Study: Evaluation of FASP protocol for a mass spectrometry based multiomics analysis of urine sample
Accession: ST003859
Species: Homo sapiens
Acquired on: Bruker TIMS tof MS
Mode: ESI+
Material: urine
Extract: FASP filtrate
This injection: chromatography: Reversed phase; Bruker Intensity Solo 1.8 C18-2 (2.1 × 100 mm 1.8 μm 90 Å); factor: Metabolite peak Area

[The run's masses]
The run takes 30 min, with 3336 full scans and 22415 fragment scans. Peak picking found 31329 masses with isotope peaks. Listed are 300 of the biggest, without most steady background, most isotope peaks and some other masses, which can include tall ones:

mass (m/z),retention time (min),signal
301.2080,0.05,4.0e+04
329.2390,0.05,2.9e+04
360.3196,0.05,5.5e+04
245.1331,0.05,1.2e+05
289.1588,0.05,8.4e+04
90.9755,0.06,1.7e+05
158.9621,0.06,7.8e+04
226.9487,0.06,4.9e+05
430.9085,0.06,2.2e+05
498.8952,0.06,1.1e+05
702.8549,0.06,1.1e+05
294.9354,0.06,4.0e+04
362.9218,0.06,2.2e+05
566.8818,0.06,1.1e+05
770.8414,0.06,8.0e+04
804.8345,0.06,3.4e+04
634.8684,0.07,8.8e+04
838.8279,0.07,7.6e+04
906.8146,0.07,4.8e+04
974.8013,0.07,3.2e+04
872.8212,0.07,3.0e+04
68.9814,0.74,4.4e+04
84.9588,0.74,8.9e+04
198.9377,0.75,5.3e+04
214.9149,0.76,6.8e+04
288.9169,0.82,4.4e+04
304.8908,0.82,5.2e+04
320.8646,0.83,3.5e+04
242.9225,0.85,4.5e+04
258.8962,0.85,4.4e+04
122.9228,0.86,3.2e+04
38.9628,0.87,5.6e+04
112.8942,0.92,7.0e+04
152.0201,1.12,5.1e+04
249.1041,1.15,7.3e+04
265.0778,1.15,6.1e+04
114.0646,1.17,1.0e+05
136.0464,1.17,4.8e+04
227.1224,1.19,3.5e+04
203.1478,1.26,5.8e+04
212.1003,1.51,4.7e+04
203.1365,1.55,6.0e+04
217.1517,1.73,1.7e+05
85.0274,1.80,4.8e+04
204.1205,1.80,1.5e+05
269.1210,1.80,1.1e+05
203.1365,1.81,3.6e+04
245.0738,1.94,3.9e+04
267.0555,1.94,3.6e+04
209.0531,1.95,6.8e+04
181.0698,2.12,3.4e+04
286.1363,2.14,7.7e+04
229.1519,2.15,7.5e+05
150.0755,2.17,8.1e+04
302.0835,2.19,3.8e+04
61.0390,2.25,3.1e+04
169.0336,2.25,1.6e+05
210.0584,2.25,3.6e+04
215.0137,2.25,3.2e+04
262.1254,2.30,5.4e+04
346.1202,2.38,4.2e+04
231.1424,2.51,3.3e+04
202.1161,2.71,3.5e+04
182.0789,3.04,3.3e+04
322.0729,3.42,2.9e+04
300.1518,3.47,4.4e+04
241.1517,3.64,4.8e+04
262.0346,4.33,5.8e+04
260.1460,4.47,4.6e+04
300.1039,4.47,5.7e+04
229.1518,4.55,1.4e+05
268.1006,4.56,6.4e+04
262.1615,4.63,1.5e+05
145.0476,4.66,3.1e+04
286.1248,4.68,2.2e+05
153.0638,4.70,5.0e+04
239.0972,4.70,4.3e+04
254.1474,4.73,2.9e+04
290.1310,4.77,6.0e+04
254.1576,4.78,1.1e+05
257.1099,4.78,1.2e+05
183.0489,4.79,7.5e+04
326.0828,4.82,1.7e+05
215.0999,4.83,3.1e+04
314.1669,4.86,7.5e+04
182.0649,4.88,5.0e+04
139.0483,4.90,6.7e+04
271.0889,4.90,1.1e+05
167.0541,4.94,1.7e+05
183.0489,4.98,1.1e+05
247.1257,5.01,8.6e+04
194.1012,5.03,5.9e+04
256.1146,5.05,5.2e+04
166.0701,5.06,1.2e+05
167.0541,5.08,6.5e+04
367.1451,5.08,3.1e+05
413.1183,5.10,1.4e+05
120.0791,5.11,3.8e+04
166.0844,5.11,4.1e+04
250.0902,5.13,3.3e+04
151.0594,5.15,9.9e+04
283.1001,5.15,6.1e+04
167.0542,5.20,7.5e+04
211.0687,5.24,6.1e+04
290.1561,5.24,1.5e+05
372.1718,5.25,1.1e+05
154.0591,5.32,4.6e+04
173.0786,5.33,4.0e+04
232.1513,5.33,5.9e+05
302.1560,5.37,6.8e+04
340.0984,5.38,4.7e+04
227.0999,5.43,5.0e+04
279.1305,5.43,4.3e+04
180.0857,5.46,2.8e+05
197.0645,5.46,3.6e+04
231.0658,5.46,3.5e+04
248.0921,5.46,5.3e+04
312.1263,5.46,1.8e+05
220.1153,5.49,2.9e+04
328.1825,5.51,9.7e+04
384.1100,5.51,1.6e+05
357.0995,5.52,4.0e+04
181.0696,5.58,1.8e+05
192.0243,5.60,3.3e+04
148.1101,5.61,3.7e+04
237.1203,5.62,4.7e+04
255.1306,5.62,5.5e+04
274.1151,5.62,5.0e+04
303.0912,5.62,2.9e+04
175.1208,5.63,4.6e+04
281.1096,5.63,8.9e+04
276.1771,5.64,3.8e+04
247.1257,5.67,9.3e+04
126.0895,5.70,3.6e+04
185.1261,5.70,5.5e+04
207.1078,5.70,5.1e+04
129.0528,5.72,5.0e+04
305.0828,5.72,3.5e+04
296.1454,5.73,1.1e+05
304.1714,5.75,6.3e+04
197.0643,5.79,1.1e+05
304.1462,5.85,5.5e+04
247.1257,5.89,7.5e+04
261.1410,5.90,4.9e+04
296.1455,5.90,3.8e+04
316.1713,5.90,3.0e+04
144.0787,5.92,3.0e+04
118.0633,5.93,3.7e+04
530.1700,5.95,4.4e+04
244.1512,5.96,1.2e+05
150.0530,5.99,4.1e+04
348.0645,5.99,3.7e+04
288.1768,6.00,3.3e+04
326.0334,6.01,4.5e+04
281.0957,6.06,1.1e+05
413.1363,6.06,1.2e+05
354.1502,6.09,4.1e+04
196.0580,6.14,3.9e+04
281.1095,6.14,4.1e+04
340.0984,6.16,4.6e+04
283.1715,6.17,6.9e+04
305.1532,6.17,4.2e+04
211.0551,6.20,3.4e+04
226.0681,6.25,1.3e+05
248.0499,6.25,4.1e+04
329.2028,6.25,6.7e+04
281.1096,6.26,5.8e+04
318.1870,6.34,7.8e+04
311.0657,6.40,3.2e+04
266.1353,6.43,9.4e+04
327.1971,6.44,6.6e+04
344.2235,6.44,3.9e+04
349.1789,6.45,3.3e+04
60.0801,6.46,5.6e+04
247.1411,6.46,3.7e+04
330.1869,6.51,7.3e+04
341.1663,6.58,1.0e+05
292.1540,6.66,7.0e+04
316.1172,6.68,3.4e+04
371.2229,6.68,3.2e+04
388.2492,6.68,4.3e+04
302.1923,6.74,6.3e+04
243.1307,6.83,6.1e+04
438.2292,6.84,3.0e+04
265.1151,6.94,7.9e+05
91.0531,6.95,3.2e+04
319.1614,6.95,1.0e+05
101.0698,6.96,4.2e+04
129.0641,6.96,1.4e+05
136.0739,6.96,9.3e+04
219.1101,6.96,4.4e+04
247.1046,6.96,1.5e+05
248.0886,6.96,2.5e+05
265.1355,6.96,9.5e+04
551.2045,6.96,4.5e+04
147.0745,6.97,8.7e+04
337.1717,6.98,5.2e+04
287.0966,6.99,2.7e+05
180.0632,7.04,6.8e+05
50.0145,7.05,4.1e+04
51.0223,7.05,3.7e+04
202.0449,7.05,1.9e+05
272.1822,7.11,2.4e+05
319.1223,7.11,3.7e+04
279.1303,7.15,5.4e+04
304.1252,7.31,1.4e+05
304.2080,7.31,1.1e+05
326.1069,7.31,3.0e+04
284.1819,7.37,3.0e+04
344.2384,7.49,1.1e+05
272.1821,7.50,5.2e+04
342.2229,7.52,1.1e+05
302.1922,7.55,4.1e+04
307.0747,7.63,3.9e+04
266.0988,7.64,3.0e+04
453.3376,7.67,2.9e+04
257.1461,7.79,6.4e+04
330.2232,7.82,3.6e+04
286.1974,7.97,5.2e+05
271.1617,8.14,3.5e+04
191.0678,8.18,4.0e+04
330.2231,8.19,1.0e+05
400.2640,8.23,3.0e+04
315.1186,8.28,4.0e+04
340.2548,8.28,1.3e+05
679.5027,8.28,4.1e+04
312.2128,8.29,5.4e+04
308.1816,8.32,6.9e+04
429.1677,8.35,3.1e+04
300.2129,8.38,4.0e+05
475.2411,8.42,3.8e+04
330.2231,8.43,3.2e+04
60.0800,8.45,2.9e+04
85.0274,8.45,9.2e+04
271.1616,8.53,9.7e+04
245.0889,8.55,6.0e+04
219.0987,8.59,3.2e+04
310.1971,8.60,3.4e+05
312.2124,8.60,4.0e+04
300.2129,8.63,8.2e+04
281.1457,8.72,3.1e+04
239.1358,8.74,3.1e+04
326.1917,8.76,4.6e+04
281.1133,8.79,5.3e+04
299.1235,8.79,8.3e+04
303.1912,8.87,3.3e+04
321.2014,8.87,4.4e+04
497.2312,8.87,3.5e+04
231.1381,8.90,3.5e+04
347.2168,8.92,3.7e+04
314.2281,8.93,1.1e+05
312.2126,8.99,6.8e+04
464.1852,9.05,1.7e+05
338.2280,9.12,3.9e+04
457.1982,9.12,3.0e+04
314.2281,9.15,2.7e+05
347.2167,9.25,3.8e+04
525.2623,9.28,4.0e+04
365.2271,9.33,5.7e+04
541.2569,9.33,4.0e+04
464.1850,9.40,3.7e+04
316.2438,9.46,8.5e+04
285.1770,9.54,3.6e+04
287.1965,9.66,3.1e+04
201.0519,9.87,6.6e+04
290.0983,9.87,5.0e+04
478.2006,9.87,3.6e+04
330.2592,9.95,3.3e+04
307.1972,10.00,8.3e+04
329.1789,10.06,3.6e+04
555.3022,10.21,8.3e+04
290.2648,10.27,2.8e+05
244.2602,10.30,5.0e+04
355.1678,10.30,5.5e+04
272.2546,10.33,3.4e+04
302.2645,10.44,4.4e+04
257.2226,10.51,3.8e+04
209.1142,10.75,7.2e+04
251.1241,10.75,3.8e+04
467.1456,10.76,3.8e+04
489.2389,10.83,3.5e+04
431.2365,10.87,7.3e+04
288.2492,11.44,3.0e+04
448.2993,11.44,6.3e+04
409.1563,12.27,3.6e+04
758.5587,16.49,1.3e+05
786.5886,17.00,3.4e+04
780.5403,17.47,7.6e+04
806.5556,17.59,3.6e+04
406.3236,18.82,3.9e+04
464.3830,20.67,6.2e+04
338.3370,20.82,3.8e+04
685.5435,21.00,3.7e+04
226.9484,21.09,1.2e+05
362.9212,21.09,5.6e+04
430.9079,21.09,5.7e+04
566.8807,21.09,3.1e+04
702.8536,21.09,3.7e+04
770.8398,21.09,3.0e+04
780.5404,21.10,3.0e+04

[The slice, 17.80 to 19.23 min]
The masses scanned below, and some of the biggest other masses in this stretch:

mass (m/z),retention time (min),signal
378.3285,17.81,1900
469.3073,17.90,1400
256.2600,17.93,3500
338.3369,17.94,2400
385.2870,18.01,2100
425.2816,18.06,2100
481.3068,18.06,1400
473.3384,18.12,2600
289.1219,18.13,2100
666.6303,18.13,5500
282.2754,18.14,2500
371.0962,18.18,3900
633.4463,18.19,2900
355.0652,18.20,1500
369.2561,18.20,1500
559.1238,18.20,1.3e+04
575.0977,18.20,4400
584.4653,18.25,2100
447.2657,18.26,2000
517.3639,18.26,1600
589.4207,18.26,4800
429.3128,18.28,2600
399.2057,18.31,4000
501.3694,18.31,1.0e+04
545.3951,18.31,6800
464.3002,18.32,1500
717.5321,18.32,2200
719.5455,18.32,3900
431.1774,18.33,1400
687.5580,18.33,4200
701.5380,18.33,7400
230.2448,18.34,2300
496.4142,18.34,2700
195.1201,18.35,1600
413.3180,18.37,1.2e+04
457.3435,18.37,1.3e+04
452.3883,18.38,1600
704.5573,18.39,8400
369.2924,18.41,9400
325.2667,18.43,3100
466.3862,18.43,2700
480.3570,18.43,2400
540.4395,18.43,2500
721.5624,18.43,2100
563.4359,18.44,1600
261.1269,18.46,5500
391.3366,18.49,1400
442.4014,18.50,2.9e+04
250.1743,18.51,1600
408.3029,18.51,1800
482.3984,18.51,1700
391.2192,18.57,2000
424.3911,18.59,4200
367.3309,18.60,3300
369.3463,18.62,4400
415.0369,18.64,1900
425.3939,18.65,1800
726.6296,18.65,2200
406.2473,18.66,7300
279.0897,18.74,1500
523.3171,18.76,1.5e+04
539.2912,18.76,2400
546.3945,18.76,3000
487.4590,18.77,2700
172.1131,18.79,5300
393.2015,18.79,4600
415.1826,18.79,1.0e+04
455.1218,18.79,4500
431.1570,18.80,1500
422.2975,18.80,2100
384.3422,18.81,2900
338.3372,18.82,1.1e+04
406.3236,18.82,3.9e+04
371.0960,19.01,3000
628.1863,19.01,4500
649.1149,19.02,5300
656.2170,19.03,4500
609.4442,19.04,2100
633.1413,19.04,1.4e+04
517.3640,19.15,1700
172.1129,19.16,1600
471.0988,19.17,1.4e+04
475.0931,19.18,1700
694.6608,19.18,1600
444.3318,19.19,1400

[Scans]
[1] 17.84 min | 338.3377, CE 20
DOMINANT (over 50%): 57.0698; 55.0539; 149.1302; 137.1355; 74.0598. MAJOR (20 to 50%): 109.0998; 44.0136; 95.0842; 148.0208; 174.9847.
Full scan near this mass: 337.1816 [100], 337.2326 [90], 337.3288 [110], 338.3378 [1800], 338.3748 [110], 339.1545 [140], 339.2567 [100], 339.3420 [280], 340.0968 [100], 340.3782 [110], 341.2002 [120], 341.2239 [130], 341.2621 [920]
Tentatively the lipid FA 22:1 amide (C22H43NO, [M+H]+). Estimated probability 0.54.
Peak formulas, by exact mass: 44.0136 CH2NO+; 55.0539 C4H7+; 57.0698 C4H9+; 74.0598 C3H8NO+; 95.0842 C7H11+; 109.0998 C8H13+; 149.1302 C11H17+

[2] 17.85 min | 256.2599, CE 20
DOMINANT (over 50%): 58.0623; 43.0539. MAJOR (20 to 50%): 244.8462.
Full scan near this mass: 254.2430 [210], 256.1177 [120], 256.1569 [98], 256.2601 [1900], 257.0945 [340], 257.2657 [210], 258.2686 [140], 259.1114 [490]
Best ion formula, uncertain: C16H34NO+. A better scan would help confirm this. Much of the strong signal is not assigned to this ion.

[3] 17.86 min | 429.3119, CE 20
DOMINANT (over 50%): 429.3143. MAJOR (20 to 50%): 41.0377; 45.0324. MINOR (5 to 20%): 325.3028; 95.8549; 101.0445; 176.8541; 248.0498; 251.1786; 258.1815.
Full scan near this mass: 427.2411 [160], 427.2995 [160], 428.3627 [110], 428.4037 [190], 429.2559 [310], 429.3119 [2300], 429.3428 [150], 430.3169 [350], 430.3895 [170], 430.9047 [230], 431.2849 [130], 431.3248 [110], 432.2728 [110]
By mass alone: 45.0324 C2H5O+, 41.0377 C3H5+. No confident formula. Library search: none.

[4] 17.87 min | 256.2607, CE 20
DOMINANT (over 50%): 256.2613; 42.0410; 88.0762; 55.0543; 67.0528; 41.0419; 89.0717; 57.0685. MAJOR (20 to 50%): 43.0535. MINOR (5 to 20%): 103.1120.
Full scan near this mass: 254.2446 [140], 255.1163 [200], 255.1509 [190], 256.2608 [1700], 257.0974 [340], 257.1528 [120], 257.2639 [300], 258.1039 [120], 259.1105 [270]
Best ion formula, uncertain: C16H34NO+. Estimated probability 0.66.
Peak formulas, by exact mass: 43.0535 C3H7+; 55.0543 C4H7+; 57.0685 C4H9+; 67.0528 C5H7+; 88.0762 C4H10NO+; 103.1120 C6H15O+; 256.2613 C16H34NO+ (precursor)

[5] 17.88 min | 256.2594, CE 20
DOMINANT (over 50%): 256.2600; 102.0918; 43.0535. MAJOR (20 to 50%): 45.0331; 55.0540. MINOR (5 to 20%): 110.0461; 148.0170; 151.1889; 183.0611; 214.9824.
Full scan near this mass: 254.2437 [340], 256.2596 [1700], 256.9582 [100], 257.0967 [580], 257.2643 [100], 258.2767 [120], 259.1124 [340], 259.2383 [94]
C16H34NO+; most likely C16H33NO as [M+H]+. No structure assigned. A better scan would help confirm this. Estimated probability 0.74.
Peak formulas, by exact mass: 43.0535 C3H7+; 45.0331 C2H5O+; 55.0540 C4H7+; 102.0918 C5H12NO+; 256.2600 C16H34NO+ (precursor)

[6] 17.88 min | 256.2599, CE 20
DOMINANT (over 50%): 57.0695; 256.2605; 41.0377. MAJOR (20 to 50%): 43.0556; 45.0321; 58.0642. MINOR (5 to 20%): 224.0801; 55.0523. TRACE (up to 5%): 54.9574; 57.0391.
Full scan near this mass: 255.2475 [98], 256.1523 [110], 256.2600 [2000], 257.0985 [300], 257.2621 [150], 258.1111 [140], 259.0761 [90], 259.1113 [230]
Best ion formula, uncertain: C16H34NO+. A better scan would help confirm this. Estimated probability 0.71.
Ranked candidates for C16H33NO [M+H]+: Palmitamide, CCCCCCCCCCCCCCCC(N)=O 0.21; not listed 0.79
Peak formulas, by exact mass: 41.0377 C3H5+; 43.0556 C3H7+; 45.0321 C2H5O+; 55.0523 C4H7+; 57.0695 C4H9+; 58.0642 C3H8N+; 256.2605 C16H34NO+ (precursor)

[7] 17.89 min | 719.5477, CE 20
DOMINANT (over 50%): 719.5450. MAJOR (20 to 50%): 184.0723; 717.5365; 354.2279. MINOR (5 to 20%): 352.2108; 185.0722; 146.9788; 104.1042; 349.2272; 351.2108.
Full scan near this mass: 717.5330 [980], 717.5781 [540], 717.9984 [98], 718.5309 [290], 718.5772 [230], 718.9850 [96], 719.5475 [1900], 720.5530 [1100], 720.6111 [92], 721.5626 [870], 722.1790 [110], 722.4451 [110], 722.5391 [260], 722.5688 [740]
No confident formula. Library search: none.

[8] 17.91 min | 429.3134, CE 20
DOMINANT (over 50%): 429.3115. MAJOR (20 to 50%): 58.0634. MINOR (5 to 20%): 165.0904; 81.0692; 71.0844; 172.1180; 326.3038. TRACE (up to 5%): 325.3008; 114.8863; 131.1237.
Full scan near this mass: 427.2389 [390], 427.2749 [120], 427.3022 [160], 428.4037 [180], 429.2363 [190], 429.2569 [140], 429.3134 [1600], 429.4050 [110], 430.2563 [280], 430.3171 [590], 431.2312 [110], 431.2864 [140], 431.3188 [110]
By mass alone: 71.0844 C5H11+, 58.0634 C3H8N+. No confident formula. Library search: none.

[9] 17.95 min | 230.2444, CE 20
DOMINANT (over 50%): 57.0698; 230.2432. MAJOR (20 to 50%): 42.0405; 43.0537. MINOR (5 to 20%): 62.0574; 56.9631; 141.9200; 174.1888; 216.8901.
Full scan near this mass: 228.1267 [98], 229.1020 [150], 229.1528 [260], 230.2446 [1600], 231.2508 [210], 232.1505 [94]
No confident formula. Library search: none.

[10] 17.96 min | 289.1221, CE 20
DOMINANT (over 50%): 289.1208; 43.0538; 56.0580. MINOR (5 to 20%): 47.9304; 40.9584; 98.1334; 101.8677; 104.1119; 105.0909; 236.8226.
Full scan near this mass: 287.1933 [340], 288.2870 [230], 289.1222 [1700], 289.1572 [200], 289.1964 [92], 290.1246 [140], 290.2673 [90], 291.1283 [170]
By mass alone: 105.0909 C5H13O2+, 43.0538 C3H7+. No confident formula. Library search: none.

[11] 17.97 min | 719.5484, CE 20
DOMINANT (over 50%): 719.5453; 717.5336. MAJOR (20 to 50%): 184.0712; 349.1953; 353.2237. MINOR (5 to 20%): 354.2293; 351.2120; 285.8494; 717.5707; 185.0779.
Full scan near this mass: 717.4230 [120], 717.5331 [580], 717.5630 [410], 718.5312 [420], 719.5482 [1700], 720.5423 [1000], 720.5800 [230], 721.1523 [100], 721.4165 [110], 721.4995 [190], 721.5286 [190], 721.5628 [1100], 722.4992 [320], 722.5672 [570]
No confident formula. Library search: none.

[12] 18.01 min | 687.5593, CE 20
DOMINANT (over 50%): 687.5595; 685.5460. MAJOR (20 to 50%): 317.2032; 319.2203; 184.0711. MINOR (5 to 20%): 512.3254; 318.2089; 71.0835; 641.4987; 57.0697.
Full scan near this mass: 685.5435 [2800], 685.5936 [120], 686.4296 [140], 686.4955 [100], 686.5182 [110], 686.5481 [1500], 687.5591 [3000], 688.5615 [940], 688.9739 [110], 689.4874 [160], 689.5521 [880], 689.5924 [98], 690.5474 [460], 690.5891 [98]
By mass alone: 71.0835 C5H11+, 57.0697 C4H9+. No confident formula. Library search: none.

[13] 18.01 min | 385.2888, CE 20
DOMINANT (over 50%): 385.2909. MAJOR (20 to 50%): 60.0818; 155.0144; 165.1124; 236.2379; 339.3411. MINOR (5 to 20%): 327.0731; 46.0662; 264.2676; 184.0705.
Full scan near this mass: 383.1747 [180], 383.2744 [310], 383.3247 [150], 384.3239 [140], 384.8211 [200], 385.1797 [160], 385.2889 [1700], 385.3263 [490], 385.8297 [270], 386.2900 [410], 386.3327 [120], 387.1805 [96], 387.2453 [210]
By mass alone: 60.0818 C3H10N+, 46.0662 C2H8N+. No confident formula. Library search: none.

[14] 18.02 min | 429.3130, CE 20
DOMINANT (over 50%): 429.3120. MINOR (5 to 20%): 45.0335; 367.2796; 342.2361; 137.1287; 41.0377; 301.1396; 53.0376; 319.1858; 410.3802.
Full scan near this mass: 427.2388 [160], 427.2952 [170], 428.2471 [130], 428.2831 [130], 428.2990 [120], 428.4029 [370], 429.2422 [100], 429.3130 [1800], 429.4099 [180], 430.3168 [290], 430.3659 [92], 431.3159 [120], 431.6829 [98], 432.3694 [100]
By mass alone: 45.0335 C2H5O+, 41.0377 C3H5+. Formula candidates: C22H46NaO6+ 0.09. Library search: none.

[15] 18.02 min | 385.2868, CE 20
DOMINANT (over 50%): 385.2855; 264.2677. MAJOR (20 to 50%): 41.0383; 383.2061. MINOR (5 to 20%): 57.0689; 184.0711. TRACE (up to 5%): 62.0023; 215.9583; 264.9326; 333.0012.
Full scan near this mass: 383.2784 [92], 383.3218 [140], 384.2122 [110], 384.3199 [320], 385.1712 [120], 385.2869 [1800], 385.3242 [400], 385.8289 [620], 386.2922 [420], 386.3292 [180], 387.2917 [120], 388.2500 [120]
By mass alone: 57.0689 C4H9+, 41.0383 C3H5+. No confident formula. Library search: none.

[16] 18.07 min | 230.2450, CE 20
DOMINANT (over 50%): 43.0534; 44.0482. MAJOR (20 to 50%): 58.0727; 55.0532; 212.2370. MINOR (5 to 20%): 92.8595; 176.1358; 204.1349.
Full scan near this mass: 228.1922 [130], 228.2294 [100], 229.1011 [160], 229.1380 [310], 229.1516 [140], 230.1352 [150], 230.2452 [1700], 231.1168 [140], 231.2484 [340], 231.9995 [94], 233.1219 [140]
C14H32NO+; most likely C14H31NO as [M+H]+. No structure assigned. A better scan would help confirm this. Estimated probability 0.79.
Peak formulas, by exact mass: 43.0534 C3H7+; 44.0482 C2H6N+; 55.0532 C4H7+; 212.2370 C14H30N+ (H2O lost)

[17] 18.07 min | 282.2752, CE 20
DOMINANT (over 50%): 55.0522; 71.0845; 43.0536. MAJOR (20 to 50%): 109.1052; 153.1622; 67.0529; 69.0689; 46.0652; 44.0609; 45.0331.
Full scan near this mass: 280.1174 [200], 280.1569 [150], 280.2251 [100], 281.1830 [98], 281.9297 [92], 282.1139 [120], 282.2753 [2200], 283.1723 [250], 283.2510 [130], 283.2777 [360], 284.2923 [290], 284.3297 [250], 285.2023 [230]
C18H36NO+; most likely C18H35NO as [M+H]+. No structure assigned. A better scan would help confirm this. Estimated probability 0.87.
Peak formulas, by exact mass: 43.0536 C3H7+; 45.0331 C2H5O+; 46.0652 C2H8N+; 55.0522 C4H7+; 67.0529 C5H7+; 69.0689 C5H9+; 71.0845 C5H11+; 153.1622 C11H21+

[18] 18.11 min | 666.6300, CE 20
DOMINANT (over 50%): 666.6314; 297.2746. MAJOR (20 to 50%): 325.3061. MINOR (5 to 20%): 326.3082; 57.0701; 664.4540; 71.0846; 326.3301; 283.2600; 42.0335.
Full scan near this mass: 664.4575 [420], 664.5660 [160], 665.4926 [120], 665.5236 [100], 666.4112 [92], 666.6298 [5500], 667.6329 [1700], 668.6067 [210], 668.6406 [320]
Best ion formula, uncertain: C42H84NO4+. A better scan would help confirm this. Estimated probability 0.79.
Peak formulas, by exact mass: 57.0701 C4H9+; 71.0846 C5H11+; 283.2600 C18H35O2+; 297.2746 C19H37O2+; 325.3061 C21H41O2+; 666.6314 C42H84NO4+ (precursor)

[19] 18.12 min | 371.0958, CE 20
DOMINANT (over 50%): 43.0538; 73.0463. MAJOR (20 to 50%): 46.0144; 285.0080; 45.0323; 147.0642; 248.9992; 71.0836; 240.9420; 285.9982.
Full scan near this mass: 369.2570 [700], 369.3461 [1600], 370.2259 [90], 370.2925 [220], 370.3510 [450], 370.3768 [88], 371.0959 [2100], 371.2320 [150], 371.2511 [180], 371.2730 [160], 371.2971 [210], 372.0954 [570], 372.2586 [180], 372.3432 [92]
By mass alone: 71.0836 C5H11+, 45.0323 C2H5O+, 43.0538 C3H7+. No confident formula. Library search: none.

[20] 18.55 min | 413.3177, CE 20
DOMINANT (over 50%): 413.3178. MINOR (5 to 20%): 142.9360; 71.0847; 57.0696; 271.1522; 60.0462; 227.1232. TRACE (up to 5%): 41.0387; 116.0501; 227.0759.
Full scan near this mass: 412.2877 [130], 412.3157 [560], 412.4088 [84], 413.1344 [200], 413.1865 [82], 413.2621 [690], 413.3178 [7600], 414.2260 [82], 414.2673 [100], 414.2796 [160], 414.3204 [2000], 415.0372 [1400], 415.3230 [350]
By mass alone: 71.0847 C5H11+, 57.0696 C4H9+, 41.0387 C3H5+. No confident formula. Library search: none.

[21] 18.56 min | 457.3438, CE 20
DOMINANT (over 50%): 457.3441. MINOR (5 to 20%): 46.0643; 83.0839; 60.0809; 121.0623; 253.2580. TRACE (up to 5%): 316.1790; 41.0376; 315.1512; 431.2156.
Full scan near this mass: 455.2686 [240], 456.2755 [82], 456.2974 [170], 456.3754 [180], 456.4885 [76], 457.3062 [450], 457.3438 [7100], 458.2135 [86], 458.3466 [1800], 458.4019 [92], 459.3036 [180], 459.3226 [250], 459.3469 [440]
By mass alone: 83.0839 C6H11+, 60.0809 C3H10N+, 46.0643 C2H8N+, 41.0376 C3H5+. Formula candidates: C25H49N2O3S+ 0.13. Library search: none.

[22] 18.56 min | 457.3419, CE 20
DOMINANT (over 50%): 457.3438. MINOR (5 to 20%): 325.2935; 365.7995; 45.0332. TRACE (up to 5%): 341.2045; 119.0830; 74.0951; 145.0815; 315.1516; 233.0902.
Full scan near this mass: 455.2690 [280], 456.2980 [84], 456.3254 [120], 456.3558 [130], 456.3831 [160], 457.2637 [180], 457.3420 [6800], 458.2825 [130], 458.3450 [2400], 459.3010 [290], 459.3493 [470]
By mass alone: 74.0951 C4H12N+, 45.0332 C2H5O+. No confident formula. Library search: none.

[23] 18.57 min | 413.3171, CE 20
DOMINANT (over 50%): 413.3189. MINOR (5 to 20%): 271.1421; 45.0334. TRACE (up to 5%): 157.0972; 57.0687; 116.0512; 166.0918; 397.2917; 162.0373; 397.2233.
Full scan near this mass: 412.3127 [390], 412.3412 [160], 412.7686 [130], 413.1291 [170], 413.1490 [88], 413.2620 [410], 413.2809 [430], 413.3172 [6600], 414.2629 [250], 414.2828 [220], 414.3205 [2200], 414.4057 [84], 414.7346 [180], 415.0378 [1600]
By mass alone: 57.0687 C4H9+, 45.0334 C2H5O+. No confident formula. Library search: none.

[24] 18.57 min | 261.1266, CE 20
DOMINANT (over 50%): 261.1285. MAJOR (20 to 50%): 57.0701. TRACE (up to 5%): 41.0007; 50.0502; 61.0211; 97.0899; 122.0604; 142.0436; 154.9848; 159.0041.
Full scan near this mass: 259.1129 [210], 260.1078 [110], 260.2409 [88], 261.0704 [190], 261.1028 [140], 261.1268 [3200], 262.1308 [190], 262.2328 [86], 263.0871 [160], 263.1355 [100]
By mass alone: 57.0701 C4H9+, 41.0007 C2HO+. No confident formula. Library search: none.

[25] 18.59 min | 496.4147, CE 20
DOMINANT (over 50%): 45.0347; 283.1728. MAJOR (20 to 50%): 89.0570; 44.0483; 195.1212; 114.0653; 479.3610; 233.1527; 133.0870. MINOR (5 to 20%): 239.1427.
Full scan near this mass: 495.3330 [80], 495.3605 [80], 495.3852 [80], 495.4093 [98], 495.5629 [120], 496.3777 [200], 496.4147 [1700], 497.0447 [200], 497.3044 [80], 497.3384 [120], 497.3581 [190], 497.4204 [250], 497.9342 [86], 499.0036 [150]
Best ion formula, uncertain: C26H58NO7+. A better scan would help confirm this. Estimated probability 0.72.
Peak formulas, by exact mass: 45.0347 C2H5O+; 195.1212 C8H19O5+; 233.1527 C15H21O2+; 283.1728 C12H27O7+

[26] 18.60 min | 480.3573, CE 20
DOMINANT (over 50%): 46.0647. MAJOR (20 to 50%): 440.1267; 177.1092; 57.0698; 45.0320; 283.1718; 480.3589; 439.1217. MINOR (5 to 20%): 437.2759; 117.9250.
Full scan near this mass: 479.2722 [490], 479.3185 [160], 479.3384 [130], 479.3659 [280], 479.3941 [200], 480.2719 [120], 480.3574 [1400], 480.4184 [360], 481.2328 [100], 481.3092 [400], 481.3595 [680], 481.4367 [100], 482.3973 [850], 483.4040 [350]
By mass alone: 57.0698 C4H9+, 46.0647 C2H8N+, 45.0320 C2H5O+. No confident formula. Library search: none.

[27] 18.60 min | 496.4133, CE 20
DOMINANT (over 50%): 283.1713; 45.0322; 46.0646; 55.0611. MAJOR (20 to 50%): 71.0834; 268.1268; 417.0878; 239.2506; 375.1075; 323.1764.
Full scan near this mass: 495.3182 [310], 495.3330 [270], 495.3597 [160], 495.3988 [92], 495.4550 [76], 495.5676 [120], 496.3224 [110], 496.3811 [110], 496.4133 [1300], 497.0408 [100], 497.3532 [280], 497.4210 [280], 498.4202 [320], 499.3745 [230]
Best ion formula, uncertain: C26H58NO7+. A better scan would help confirm this.

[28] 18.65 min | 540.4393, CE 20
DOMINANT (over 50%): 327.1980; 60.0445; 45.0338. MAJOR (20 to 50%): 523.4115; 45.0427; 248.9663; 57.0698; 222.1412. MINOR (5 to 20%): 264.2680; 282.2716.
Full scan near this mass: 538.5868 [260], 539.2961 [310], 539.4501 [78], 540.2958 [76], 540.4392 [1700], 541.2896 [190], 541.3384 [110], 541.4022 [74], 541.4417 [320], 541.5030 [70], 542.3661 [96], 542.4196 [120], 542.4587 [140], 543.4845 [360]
Best ion formula, uncertain: C28H62NO8+. A better scan would help confirm this. Estimated probability 0.72.
Peak formulas, by exact mass: 45.0338 C2H5O+; 57.0698 C4H9+; 264.2680 C18H34N+; 327.1980 C14H31O8+; 523.4115 C28H59O8+ (NH3 lost)

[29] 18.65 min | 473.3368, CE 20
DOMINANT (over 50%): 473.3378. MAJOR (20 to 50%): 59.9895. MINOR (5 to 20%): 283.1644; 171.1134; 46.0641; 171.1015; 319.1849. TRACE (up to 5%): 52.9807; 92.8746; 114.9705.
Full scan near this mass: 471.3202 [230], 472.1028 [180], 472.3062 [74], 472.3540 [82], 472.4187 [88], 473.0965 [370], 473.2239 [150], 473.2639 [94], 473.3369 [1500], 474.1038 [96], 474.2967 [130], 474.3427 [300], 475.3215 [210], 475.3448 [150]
By mass alone: 46.0641 C2H8N+. Formula candidates: C25H49N2O4S+ 0.10. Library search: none.

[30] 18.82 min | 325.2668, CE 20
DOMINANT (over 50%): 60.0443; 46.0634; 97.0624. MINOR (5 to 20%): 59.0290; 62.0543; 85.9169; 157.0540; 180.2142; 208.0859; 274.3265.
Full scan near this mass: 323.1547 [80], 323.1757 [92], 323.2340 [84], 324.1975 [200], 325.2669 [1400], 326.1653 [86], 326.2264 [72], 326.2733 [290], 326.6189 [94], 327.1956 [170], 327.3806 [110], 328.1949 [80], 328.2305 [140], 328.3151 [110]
By mass alone: 60.0443 C2H6NO+, 46.0634 C2H8N+. No confident formula. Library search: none.

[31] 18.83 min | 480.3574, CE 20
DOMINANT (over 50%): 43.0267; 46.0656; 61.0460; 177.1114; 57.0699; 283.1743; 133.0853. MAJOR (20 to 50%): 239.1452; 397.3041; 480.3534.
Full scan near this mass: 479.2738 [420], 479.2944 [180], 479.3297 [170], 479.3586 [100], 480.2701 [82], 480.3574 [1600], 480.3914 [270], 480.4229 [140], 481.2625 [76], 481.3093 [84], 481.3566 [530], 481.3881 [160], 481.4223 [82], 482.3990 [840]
By mass alone: 57.0699 C4H9+, 46.0656 C2H8N+. No confident formula. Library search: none.

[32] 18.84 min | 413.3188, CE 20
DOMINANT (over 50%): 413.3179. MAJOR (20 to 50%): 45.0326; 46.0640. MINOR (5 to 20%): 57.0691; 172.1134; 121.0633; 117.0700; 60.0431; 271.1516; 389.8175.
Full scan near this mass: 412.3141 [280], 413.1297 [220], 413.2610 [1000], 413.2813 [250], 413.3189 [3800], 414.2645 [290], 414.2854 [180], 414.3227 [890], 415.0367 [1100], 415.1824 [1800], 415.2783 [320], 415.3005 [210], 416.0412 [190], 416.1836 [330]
By mass alone: 60.0431 C2H6NO+, 57.0691 C4H9+, 46.0640 C2H8N+, 45.0326 C2H5O+. No confident formula. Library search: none.

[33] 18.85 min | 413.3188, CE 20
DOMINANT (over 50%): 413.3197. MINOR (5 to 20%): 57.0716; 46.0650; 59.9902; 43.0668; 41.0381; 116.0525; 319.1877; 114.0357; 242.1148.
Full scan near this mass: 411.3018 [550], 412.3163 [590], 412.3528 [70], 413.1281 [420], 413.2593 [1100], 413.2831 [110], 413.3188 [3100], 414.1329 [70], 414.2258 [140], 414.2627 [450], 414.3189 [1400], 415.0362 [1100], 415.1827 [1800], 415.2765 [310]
By mass alone: 46.0650 C2H8N+, 41.0381 C3H5+. No confident formula. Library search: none.

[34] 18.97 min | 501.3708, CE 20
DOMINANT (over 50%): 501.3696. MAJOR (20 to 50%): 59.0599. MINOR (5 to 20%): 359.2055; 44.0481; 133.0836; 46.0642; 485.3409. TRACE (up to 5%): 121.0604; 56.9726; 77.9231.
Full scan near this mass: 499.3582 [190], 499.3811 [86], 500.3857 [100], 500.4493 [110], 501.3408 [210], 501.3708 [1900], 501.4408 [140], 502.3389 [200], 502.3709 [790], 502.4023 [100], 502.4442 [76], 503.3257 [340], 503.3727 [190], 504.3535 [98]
By mass alone: 59.0599 C2H7N2+, 46.0642 C2H8N+, 44.0481 C2H6N+. No confident formula. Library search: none.

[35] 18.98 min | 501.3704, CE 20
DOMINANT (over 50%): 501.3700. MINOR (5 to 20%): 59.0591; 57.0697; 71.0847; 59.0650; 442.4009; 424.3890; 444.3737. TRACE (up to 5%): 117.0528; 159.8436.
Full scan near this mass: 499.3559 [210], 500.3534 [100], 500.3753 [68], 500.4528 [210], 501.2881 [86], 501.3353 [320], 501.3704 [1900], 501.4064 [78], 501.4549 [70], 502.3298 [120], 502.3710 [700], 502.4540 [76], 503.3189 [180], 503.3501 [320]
By mass alone: 117.0528 C5H9O3+, 71.0847 C5H11+, 59.0591 C2H7N2+, 57.0697 C4H9+. Formula candidates: C27H53N2O4S+ 0.08. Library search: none.

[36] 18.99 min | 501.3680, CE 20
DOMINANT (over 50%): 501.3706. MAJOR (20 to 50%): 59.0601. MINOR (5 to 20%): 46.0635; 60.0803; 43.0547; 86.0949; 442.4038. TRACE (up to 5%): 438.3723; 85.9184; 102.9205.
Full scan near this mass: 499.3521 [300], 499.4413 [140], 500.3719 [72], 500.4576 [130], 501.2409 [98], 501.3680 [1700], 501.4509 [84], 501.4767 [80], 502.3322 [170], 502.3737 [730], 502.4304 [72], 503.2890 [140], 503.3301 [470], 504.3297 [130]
By mass alone: 86.0949 C5H12N+, 60.0803 C3H10N+, 59.0601 C2H7N2+, 46.0635 C2H8N+, 43.0547 C3H7+. Often a marker: 86.0949 (leucine or isoleucine immonium); isomers are possible. No confident formula. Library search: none.

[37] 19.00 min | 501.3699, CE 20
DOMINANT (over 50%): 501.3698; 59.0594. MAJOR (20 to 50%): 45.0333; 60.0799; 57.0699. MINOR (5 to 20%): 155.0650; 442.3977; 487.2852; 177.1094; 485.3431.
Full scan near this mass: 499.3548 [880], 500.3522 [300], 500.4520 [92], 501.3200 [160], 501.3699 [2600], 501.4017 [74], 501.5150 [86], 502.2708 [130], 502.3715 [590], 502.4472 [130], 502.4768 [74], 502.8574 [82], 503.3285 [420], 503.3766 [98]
By mass alone: 60.0799 C3H10N+, 59.0594 C2H7N2+, 57.0699 C4H9+, 45.0333 C2H5O+. No confident formula. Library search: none.

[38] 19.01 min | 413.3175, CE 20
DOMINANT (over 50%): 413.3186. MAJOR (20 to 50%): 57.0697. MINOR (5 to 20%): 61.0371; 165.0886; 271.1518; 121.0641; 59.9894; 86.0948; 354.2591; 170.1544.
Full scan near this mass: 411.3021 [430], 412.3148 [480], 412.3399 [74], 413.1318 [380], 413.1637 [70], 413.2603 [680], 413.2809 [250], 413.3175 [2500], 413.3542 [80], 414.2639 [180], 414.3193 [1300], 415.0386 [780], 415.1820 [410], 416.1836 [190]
By mass alone: 86.0948 C5H12N+, 57.0697 C4H9+. Often a marker: 86.0948 (leucine or isoleucine immonium); isomers are possible. No confident formula. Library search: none.

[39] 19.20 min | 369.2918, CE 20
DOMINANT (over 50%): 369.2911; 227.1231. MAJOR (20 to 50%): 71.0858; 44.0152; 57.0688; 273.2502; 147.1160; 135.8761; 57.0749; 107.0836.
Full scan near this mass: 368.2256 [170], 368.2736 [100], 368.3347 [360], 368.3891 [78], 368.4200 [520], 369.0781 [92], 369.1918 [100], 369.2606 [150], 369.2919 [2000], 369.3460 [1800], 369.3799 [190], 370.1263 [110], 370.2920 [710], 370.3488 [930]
By mass alone: 71.0858 C5H11+, 57.0688 C4H9+. No confident formula. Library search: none. The spectrum may be mixed.

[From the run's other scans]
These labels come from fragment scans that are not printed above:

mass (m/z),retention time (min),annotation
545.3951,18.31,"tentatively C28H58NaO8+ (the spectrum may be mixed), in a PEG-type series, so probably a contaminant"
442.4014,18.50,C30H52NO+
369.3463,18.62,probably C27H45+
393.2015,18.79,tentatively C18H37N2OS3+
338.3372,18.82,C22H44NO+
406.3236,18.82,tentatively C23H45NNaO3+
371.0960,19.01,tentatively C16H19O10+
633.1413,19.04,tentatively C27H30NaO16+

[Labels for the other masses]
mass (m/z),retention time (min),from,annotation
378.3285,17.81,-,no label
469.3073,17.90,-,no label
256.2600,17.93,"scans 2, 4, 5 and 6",probably C16H33NO [M+H]+
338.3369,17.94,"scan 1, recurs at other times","tentatively FA 22:1 amide, C22H43NO [M+H]+, usually a lab contaminant (perhaps background, or a peak's tail)"
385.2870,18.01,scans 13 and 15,no label
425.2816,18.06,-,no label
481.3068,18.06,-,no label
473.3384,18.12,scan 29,no label
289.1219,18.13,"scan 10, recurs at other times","no label (perhaps background, or a peak's tail)"
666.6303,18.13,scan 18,tentatively C42H84NO4+
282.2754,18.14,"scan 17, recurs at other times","probably C18H35NO [M+H]+ (perhaps background, or a peak's tail)"
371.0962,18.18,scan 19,no label
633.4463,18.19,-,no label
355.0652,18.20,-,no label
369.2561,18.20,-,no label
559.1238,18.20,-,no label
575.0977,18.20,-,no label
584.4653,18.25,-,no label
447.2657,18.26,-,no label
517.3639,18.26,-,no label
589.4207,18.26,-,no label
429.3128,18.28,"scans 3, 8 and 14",no label
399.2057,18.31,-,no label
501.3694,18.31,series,"probably an ethoxylated polymer, in a series 44.026 Da apart in neutral mass"
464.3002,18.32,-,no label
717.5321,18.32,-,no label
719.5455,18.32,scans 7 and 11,no label
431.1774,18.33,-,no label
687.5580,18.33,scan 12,no label
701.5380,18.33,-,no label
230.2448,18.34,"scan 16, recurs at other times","probably C14H31NO [M+H]+ (perhaps background, or a peak's tail)"
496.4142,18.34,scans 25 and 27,tentatively C26H58NO7+
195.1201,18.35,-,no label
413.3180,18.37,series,"probably an ethoxylated polymer, in a series 44.026 Da apart in neutral mass"
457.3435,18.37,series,"probably an ethoxylated polymer, in a series 44.026 Da apart in neutral mass"
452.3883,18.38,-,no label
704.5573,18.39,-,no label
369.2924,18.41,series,"probably an ethoxylated polymer, in a series 44.026 Da apart in neutral mass"
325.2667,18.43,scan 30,no label
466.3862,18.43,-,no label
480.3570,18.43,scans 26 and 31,no label
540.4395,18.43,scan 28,tentatively C28H62NO8+
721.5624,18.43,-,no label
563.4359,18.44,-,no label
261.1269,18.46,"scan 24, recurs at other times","no label (perhaps background, or a peak's tail)"
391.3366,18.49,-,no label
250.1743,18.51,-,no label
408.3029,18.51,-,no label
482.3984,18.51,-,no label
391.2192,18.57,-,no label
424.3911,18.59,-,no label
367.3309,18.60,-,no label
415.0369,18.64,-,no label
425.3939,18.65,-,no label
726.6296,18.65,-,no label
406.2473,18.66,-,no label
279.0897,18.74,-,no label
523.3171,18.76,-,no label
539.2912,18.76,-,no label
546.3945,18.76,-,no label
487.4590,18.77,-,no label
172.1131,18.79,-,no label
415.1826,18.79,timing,probably [M+Na]+ of the molecule that gives 393.2015 (tentatively C18H36N2OS3)
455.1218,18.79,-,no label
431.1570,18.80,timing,probably [M+K]+ of the molecule that gives 393.2015 (tentatively C18H36N2OS3)
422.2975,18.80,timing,probably [M+K]+ of the molecule that gives 406.3236 (tentatively C23H45NO3)
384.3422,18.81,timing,probably [M+H]+ of the molecule that gives 406.3236 (tentatively C23H45NO3)
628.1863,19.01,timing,probably [M+NH4]+ of the molecule that gives 633.1413 (tentatively C27H30O16)
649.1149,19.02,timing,probably [M+K]+ of the molecule that gives 633.1413 (tentatively C27H30O16)
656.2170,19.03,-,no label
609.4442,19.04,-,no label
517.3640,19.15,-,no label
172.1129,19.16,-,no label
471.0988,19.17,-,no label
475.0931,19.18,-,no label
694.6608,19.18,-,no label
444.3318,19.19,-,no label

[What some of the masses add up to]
- At 18.79 min, 3 masses probably come from one molecule, C18H36N2OS3: 393.2015 [M+H]+, 415.1826 [M+Na]+ and 431.1570 [M+K]+.
- At 18.82 min, 3 masses probably come from one molecule, C23H45NO3: 406.3236 [M+Na]+, 384.3422 [M+H]+ and 422.2975 [M+K]+.
- At 19.04 min, 3 masses probably come from one molecule, C27H30O16: 633.1413 [M+Na]+, 628.1863 [M+NH4]+ and 649.1149 [M+K]+.